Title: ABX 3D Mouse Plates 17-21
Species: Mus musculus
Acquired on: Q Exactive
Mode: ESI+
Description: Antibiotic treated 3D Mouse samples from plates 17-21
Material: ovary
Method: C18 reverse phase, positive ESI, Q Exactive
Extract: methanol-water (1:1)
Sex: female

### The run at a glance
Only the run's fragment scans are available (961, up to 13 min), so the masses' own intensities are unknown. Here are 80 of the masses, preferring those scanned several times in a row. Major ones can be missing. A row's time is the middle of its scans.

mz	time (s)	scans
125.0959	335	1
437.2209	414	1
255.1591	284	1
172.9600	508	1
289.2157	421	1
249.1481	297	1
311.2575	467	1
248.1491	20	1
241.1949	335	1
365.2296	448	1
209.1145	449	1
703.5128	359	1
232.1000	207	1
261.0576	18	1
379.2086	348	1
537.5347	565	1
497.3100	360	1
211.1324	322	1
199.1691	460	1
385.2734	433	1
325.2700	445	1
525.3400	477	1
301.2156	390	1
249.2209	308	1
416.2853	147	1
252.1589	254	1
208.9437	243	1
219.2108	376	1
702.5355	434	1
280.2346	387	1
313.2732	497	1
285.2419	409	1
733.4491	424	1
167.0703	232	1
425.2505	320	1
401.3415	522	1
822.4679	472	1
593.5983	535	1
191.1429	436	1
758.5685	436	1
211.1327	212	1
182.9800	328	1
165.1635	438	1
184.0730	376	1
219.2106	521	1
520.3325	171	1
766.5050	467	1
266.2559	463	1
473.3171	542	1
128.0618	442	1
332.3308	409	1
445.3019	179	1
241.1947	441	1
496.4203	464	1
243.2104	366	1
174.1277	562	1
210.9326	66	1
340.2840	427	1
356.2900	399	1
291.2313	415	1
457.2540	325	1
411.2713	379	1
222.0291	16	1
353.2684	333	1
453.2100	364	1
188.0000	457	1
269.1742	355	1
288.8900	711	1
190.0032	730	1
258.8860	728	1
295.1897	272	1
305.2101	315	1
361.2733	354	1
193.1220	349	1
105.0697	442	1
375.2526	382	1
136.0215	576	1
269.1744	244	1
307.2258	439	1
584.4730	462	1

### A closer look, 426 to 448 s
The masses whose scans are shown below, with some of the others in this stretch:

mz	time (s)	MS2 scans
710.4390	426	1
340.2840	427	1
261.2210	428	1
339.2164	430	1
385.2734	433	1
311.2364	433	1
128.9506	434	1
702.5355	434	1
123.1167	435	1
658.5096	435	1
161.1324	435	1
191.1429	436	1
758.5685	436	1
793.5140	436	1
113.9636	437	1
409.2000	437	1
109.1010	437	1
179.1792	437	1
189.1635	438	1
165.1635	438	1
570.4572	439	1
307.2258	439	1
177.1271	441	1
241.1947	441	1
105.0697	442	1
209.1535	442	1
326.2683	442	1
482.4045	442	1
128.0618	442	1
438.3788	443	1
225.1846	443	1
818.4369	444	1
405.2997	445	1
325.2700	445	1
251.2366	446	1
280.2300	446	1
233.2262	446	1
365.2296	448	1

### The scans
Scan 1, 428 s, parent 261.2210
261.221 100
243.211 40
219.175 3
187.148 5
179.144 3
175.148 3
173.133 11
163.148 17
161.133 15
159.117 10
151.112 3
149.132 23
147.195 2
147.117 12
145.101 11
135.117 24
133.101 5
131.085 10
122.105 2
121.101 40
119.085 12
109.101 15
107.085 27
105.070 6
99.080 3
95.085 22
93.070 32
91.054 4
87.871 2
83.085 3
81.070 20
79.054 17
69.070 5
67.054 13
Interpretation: The ion is C18H29O+. (p = 1.00).
Assigned peaks:
261.221 precursor
243.211 C18H27+ (loss of H2O)
187.148 C14H19+ (loss of C4H10O)
175.148 C13H19+ (loss of C5H10O)
173.133 C13H17+ (loss of C5H12O)
163.148 C12H19+ (loss of C6H10O)
161.133 C12H17+ (loss of C6H12O)
159.117 C12H15+ (loss of C6H14O)
151.112 C10H15O+ (loss of C8H14)
149.132 C11H17+ (loss of C7H12O)
147.117 C11H15+ (loss of C7H14O)
145.101 C11H13+ (loss of C7H16O)
135.117 C10H15+ (loss of C8H14O)
133.101 C10H13+ (loss of C8H16O)
131.085 C10H11+ (loss of C8H18O)
121.101 C9H13+ (loss of C9H16O)
119.085 C9H11+ (loss of C9H18O)
109.101 C8H13+ (loss of C10H16O)
107.085 C8H11+ (loss of C10H18O)
105.070 C8H9+ (loss of C10H20O)
99.080 C6H11O+ (loss of C12H18)
95.085 C7H11+ (loss of C11H18O)
93.070 C7H9+ (loss of C11H20O)
91.054 C7H7+ (loss of C11H22O)
83.085 C6H11+ (loss of C12H18O)
81.070 C6H9+ (loss of C12H20O)
79.054 C6H7+ (loss of C12H22O)
69.070 C5H9+ (loss of C13H20O)
67.054 C5H7+ (loss of C13H22O)

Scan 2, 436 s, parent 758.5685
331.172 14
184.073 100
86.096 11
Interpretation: [M+H]+ of PC 34:2, C42H80NO8P (rule-based lipid annotation).
Assigned peaks:
184.073 C5H15NO4P+
86.096 C5H12N+

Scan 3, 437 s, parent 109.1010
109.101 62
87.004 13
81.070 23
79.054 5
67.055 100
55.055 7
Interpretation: The ion is C8H13+. (p = 1.00).
Assigned peaks:
109.101 precursor
81.070 C6H9+ (loss of C2H4)
79.054 C6H7+ (loss of C2H6)
67.055 C5H7+ (loss of C3H6)
55.055 C4H7+ (loss of C4H6)

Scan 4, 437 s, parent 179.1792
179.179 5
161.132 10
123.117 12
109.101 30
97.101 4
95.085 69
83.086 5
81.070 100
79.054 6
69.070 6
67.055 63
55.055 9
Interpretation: The ion is C13H23+. (p = 1.00).
Assigned peaks:
179.179 precursor
123.117 C9H15+ (loss of C4H8)
109.101 C8H13+ (loss of C5H10)
97.101 C7H13+ (loss of C6H10)
95.085 C7H11+ (loss of C6H12)
83.086 C6H11+ (loss of C7H12)
81.070 C6H9+ (loss of C7H14)
79.054 C6H7+ (loss of C7H16)
69.070 C5H9+ (loss of C8H14)
67.055 C5H7+ (loss of C8H16)
55.055 C4H7+ (loss of C9H16)

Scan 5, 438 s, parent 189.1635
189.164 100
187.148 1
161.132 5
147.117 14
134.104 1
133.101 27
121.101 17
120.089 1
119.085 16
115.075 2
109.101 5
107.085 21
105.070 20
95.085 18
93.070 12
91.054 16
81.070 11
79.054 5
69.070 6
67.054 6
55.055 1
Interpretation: The ion is C14H21+. (p = 1.00).
Assigned peaks:
189.164 precursor
161.132 C12H17+ (loss of C2H4)
147.117 C11H15+ (loss of C3H6)
133.101 C10H13+ (loss of C4H8)
121.101 C9H13+ (loss of C5H8)
119.085 C9H11+ (loss of C5H10)
109.101 C8H13+ (loss of C6H8)
107.085 C8H11+ (loss of C6H10)
105.070 C8H9+ (loss of C6H12)
95.085 C7H11+ (loss of C7H10)
93.070 C7H9+ (loss of C7H12)
91.054 C7H7+ (loss of C7H14)
81.070 C6H9+ (loss of C8H12)
79.054 C6H7+ (loss of C8H14)
69.070 C5H9+ (loss of C9H12)
67.054 C5H7+ (loss of C9H14)
55.055 C4H7+ (loss of C10H14)

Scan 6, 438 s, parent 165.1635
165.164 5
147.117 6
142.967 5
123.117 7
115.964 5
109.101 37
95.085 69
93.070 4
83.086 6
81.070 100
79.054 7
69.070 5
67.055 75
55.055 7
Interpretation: The ion is C12H21+. (p = 1.00).
Assigned peaks:
165.164 precursor
123.117 C9H15+ (loss of C3H6)
109.101 C8H13+ (loss of C4H8)
95.085 C7H11+ (loss of C5H10)
93.070 C7H9+ (loss of C5H12)
83.086 C6H11+ (loss of C6H10)
81.070 C6H9+ (loss of C6H12)
79.054 C6H7+ (loss of C6H14)
69.070 C5H9+ (loss of C7H12)
67.055 C5H7+ (loss of C7H14)
55.055 C4H7+ (loss of C8H14)

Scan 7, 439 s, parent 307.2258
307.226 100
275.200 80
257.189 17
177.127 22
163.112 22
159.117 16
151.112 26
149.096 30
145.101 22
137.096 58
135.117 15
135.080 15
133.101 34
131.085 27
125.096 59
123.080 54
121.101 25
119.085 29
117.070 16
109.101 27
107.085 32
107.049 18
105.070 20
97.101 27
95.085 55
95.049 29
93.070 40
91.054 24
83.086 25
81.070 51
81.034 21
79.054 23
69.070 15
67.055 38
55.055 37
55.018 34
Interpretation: The ion is C19H31O3+. (p = 1.00).
Assigned peaks:
307.226 precursor
275.200 C18H27O2+ (loss of CH4O)
257.189 C18H25O+
177.127 C12H17O+ (loss of C7H14O2)
163.112 C11H15O+ (loss of C8H16O2)
159.117 C12H15+ (loss of C7H16O3)
151.112 C10H15O+ (loss of C9H16O2)
149.096 C10H13O+ (loss of C9H18O2)
145.101 C11H13+ (loss of C8H18O3)
137.096 C9H13O+ (loss of C10H18O2)
135.117 C10H15+ (loss of C9H16O3)
135.080 C9H11O+ (loss of C10H20O2)
133.101 C10H13+ (loss of C9H18O3)
131.085 C10H11+ (loss of C9H20O3)
125.096 C8H13O+ (loss of C11H18O2)
123.080 C8H11O+ (loss of C11H20O2)
121.101 C9H13+ (loss of C10H18O3)
119.085 C9H11+ (loss of C10H20O3)
117.070 C9H9+ (loss of C10H22O3)
109.101 C8H13+ (loss of C11H18O3)
107.085 C8H11+
107.049 C7H7O+
105.070 C8H9+
97.101 C7H13+
95.085 C7H11+
95.049 C6H7O+
93.070 C7H9+
91.054 C7H7+
83.086 C6H11+
81.070 C6H9+
81.034 C5H5O+
79.054 C6H7+
69.070 C5H9+
67.055 C5H7+
55.055 C4H7+
55.018 C3H3O+

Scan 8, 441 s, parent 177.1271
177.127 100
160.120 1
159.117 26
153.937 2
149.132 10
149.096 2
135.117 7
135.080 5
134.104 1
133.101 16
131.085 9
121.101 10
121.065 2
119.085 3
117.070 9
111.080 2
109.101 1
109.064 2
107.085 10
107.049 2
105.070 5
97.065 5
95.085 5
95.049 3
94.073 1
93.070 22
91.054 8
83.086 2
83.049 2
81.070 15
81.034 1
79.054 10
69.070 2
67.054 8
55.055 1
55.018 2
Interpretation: The ion is C12H17O+. (p = 1.00).
Assigned peaks:
177.127 precursor
159.117 C12H15+ (loss of H2O)
149.132 C11H17+ (loss of CO)
149.096 C10H13O+ (loss of C2H4)
135.117 C10H15+ (loss of C2H2O)
135.080 C9H11O+ (loss of C3H6)
133.101 C10H13+ (loss of C2H4O)
131.085 C10H11+ (loss of C2H6O)
121.101 C9H13+ (loss of C3H4O)
121.065 C8H9O+ (loss of C4H8)
119.085 C9H11+ (loss of C3H6O)
117.070 C9H9+ (loss of C3H8O)
111.080 C7H11O+ (loss of C5H6)
109.101 C8H13+ (loss of C4H4O)
109.064 C7H9O+ (loss of C5H8)
107.085 C8H11+ (loss of C4H6O)
107.049 C7H7O+ (loss of C5H10)
105.070 C8H9+ (loss of C4H8O)
97.065 C6H9O+ (loss of C6H8)
95.085 C7H11+ (loss of C5H6O)
95.049 C6H7O+ (loss of C6H10)
93.070 C7H9+ (loss of C5H8O)
91.054 C7H7+ (loss of C5H10O)
83.086 C6H11+ (loss of C6H6O)
83.049 C5H7O+ (loss of C7H10)
81.070 C6H9+ (loss of C6H8O)
81.034 C5H5O+ (loss of C7H12)
79.054 C6H7+ (loss of C6H10O)
69.070 C5H9+ (loss of C7H8O)
67.054 C5H7+ (loss of C7H10O)
55.055 C4H7+ (loss of C8H10O)
55.018 C3H3O+ (loss of C9H14)

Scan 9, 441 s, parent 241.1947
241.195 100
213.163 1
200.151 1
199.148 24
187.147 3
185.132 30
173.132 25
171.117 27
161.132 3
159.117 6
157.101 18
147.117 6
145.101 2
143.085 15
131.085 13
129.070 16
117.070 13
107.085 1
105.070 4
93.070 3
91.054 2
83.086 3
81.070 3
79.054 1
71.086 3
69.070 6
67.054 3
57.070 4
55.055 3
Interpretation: The ion is C18H25+. (p = 0.99).
Assigned peaks:
241.195 precursor
213.163 C16H21+ (loss of C2H4)
199.148 C15H19+ (loss of C3H6)
187.147 C14H19+ (loss of C4H6)
185.132 C14H17+ (loss of C4H8)
173.132 C13H17+ (loss of C5H8)
171.117 C13H15+ (loss of C5H10)
161.132 C12H17+ (loss of C6H8)
159.117 C12H15+ (loss of C6H10)
157.101 C12H13+ (loss of C6H12)
147.117 C11H15+ (loss of C7H10)
145.101 C11H13+ (loss of C7H12)
143.085 C11H11+ (loss of C7H14)
131.085 C10H11+ (loss of C8H14)
129.070 C10H9+ (loss of C8H16)
117.070 C9H9+ (loss of C9H16)
107.085 C8H11+ (loss of C10H14)
105.070 C8H9+ (loss of C10H16)
93.070 C7H9+ (loss of C11H16)
91.054 C7H7+ (loss of C11H18)
83.086 C6H11+ (loss of C12H14)
81.070 C6H9+ (loss of C12H16)
79.054 C6H7+ (loss of C12H18)
71.086 C5H11+ (loss of C13H14)
69.070 C5H9+ (loss of C13H16)
67.054 C5H7+ (loss of C13H18)
57.070 C4H9+ (loss of C14H16)
55.055 C4H7+ (loss of C14H18)

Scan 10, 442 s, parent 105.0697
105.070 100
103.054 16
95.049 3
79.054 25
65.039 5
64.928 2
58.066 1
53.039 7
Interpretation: The ion is C8H9+. (p = 1.00).
Assigned peaks:
105.070 precursor
79.054 C6H7+ (loss of C2H2)
65.039 C5H5+ (loss of C3H4)
53.039 C4H5+ (loss of C4H4)

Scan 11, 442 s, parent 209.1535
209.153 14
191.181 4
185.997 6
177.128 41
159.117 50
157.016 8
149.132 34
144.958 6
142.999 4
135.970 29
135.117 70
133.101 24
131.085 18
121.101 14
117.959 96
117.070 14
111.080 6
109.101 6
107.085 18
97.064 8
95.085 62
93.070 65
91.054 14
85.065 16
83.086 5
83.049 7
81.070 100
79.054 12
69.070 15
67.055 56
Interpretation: The ion is C13H21O2+. Another ion of the same compound would help confirm this. (p = 0.96).
Assigned peaks:
209.153 precursor
177.128 C12H17O+ (loss of CH4O)
159.117 C12H15+
149.132 C11H17+ (loss of C2H4O2)
135.117 C10H15+ (loss of C3H6O2)
133.101 C10H13+ (loss of C3H8O2)
131.085 C10H11+
121.101 C9H13+ (loss of C4H8O2)
111.080 C7H11O+ (loss of C6H10O)
109.101 C8H13+ (loss of C5H8O2)
107.085 C8H11+ (loss of C5H10O2)
97.064 C6H9O+ (loss of C7H12O)
95.085 C7H11+ (loss of C6H10O2)
93.070 C7H9+ (loss of C6H12O2)
91.054 C7H7+ (loss of C6H14O2)
85.065 C5H9O+ (loss of C8H12O)
83.086 C6H11+ (loss of C7H10O2)
83.049 C5H7O+ (loss of C8H14O)
81.070 C6H9+ (loss of C7H12O2)
79.054 C6H7+ (loss of C7H14O2)
69.070 C5H9+ (loss of C8H12O2)
67.055 C5H7+ (loss of C8H14O2)

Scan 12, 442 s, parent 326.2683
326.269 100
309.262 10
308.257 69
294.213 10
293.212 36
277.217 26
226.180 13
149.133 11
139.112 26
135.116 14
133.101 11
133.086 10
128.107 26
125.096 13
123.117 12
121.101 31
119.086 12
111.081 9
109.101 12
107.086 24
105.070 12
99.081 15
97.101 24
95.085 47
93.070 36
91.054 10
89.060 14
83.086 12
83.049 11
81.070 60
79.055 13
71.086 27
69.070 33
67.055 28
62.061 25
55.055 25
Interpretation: The ion is C19H36NO3+. (p = 0.98).
Assigned peaks:
326.269 precursor
308.257 C19H34NO2+ (loss of H2O)
277.217 C18H29O2+
226.180 C13H24NO2+ (loss of C6H12O)
149.133 C11H17+ (loss of C8H19NO3)
139.112 C9H15O+ (loss of C10H21NO2)
135.116 C10H15+ (loss of C9H21NO3)
133.101 C10H13+
128.107 C7H14NO+ (loss of C12H22O2)
125.096 C8H13O+
123.117 C9H15+
121.101 C9H13+
119.086 C9H11+
111.081 C7H11O+
109.101 C8H13+
107.086 C8H11+
105.070 C8H9+
99.081 C6H11O+
97.101 C7H13+
95.085 C7H11+
93.070 C7H9+
91.054 C7H7+
83.086 C6H11+
83.049 C5H7O+
81.070 C6H9+
79.055 C6H7+
71.086 C5H11+
69.070 C5H9+
67.055 C5H7+
62.061 C2H8NO+
55.055 C4H7+

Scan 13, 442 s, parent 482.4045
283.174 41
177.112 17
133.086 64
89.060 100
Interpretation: Ion C25H56NO7+, likely [M+NH4]+ of C25H52O7; structure open. (p = 0.93). Class: Organooxygen compounds.
Assigned peaks:
283.174 C12H27O7+ (loss of C13H29N)
Possible structures for C25H52O7 [M+NH4]+ (probability):
CCCCCCCCCCCCCOCCOCCOCCOCCOCCOCCO 0.28
CCCCCCCCCCCC(C)OCCOCCOCCOCCOCCOCCO (in silico) 0.06
other 0.66

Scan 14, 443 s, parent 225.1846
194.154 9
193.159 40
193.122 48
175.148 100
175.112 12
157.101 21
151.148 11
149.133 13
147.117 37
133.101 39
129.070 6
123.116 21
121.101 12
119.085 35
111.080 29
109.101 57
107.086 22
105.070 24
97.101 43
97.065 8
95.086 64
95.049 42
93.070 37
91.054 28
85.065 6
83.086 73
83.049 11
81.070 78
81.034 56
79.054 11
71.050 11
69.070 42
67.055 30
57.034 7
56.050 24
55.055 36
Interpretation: The ion is C14H25O2+. (p = 0.98). Class: Fatty Acyls.
Assigned peaks:
193.159 C13H21O+ (loss of CH4O)
175.148 C13H19+
151.148 C11H19+ (loss of C3H6O2)
149.133 C11H17+ (loss of C3H8O2)
147.117 C11H15+
123.116 C9H15+ (loss of C5H10O2)
121.101 C9H13+ (loss of C5H12O2)
119.085 C9H11+
111.080 C7H11O+ (loss of C7H14O)
109.101 C8H13+ (loss of C6H12O2)
107.086 C8H11+ (loss of C6H14O2)
105.070 C8H9+
97.101 C7H13+ (loss of C7H12O2)
97.065 C6H9O+ (loss of C8H16O)
95.086 C7H11+ (loss of C7H14O2)
95.049 C6H7O+ (loss of C8H18O)
93.070 C7H9+ (loss of C7H16O2)
91.054 C7H7+
85.065 C5H9O+ (loss of C9H16O)
83.086 C6H11+ (loss of C8H14O2)
83.049 C5H7O+ (loss of C9H18O)
81.070 C6H9+ (loss of C8H16O2)
81.034 C5H5O+ (loss of C9H20O)
79.054 C6H7+ (loss of C8H18O2)
71.050 C4H7O+ (loss of C10H18O)
69.070 C5H9+ (loss of C9H16O2)
67.055 C5H7+ (loss of C9H18O2)
57.034 C3H5O+ (loss of C11H20O)
55.055 C4H7+ (loss of C10H18O2)

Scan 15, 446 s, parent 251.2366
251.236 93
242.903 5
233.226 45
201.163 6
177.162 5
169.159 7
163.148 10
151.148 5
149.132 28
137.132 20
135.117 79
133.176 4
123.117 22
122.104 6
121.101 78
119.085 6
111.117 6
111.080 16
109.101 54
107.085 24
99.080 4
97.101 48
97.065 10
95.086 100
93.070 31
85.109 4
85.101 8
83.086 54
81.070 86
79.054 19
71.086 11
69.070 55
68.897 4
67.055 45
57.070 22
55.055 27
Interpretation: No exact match. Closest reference: FA 18:1 ([M+H-H2O]+ 265.2526), shifted by -14.0157 (-CH2). Ion formula C17H31O+.
Assigned peaks:
251.236 precursor
233.226 C17H29+ (loss of H2O)
163.148 C12H19+ (loss of C5H12O)
151.148 C11H19+ (loss of C6H12O)
149.132 C11H17+ (loss of C6H14O)
137.132 C10H17+ (loss of C7H14O)
135.117 C10H15+ (loss of C7H16O)
123.117 C9H15+ (loss of C8H16O)
121.101 C9H13+ (loss of C8H18O)
111.117 C8H15+ (loss of C9H16O)
111.080 C7H11O+ (loss of C10H20)
109.101 C8H13+ (loss of C9H18O)
107.085 C8H11+ (loss of C9H20O)
99.080 C6H11O+ (loss of C11H20)
97.101 C7H13+ (loss of C10H18O)
97.065 C6H9O+ (loss of C11H22)
95.086 C7H11+ (loss of C10H20O)
93.070 C7H9+ (loss of C10H22O)
85.101 C6H13+ (loss of C11H18O)
83.086 C6H11+ (loss of C11H20O)
81.070 C6H9+ (loss of C11H22O)
79.054 C6H7+ (loss of C11H24O)
71.086 C5H11+ (loss of C12H20O)
69.070 C5H9+ (loss of C12H22O)
67.055 C5H7+ (loss of C12H24O)
57.070 C4H9+ (loss of C13H22O)
55.055 C4H7+ (loss of C13H24O)

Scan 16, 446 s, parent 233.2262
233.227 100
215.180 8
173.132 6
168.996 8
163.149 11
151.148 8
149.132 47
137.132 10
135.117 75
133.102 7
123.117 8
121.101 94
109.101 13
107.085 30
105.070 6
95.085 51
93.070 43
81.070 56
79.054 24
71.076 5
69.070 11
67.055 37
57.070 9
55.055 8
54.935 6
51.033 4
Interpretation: The ion is C17H29+. (p = 1.00).
Assigned peaks:
233.227 precursor
163.149 C12H19+ (loss of C5H10)
151.148 C11H19+ (loss of C6H10)
149.132 C11H17+ (loss of C6H12)
137.132 C10H17+ (loss of C7H12)
135.117 C10H15+ (loss of C7H14)
133.102 C10H13+ (loss of C7H16)
123.117 C9H15+ (loss of C8H14)
121.101 C9H13+ (loss of C8H16)
109.101 C8H13+ (loss of C9H16)
107.085 C8H11+ (loss of C9H18)
105.070 C8H9+ (loss of C9H20)
95.085 C7H11+ (loss of C10H18)
93.070 C7H9+ (loss of C10H20)
81.070 C6H9+ (loss of C11H20)
79.054 C6H7+ (loss of C11H22)
69.070 C5H9+ (loss of C12H20)
67.055 C5H7+ (loss of C12H22)
57.070 C4H9+ (loss of C13H20)
55.055 C4H7+ (loss of C13H22)

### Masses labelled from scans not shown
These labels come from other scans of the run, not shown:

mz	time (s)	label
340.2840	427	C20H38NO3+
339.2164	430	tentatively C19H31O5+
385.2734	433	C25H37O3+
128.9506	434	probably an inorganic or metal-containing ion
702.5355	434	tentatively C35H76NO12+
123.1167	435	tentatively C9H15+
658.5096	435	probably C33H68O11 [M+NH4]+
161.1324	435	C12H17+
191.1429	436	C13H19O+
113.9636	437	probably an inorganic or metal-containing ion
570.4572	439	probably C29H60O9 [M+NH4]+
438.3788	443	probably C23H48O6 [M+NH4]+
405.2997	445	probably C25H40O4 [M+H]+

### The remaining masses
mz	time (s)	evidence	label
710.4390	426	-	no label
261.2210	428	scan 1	C18H29O+
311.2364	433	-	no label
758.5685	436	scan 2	PC 34:2, C42H80NO8P [M+H]+
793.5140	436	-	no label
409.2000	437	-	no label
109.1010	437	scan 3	C8H13+
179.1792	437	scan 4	C13H23+
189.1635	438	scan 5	C14H21+
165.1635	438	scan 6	C12H21+
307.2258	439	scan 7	C19H31O3+
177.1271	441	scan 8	C12H17O+
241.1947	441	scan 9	C18H25+
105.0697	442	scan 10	C8H9+
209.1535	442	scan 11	probably C13H21O2+
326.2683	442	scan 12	C19H36NO3+
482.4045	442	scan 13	probably C25H52O7 [M+NH4]+
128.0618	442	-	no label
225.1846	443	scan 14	C14H25O2+
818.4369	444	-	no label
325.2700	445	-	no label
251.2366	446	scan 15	C17H31O+
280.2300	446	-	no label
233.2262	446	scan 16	C17H29+
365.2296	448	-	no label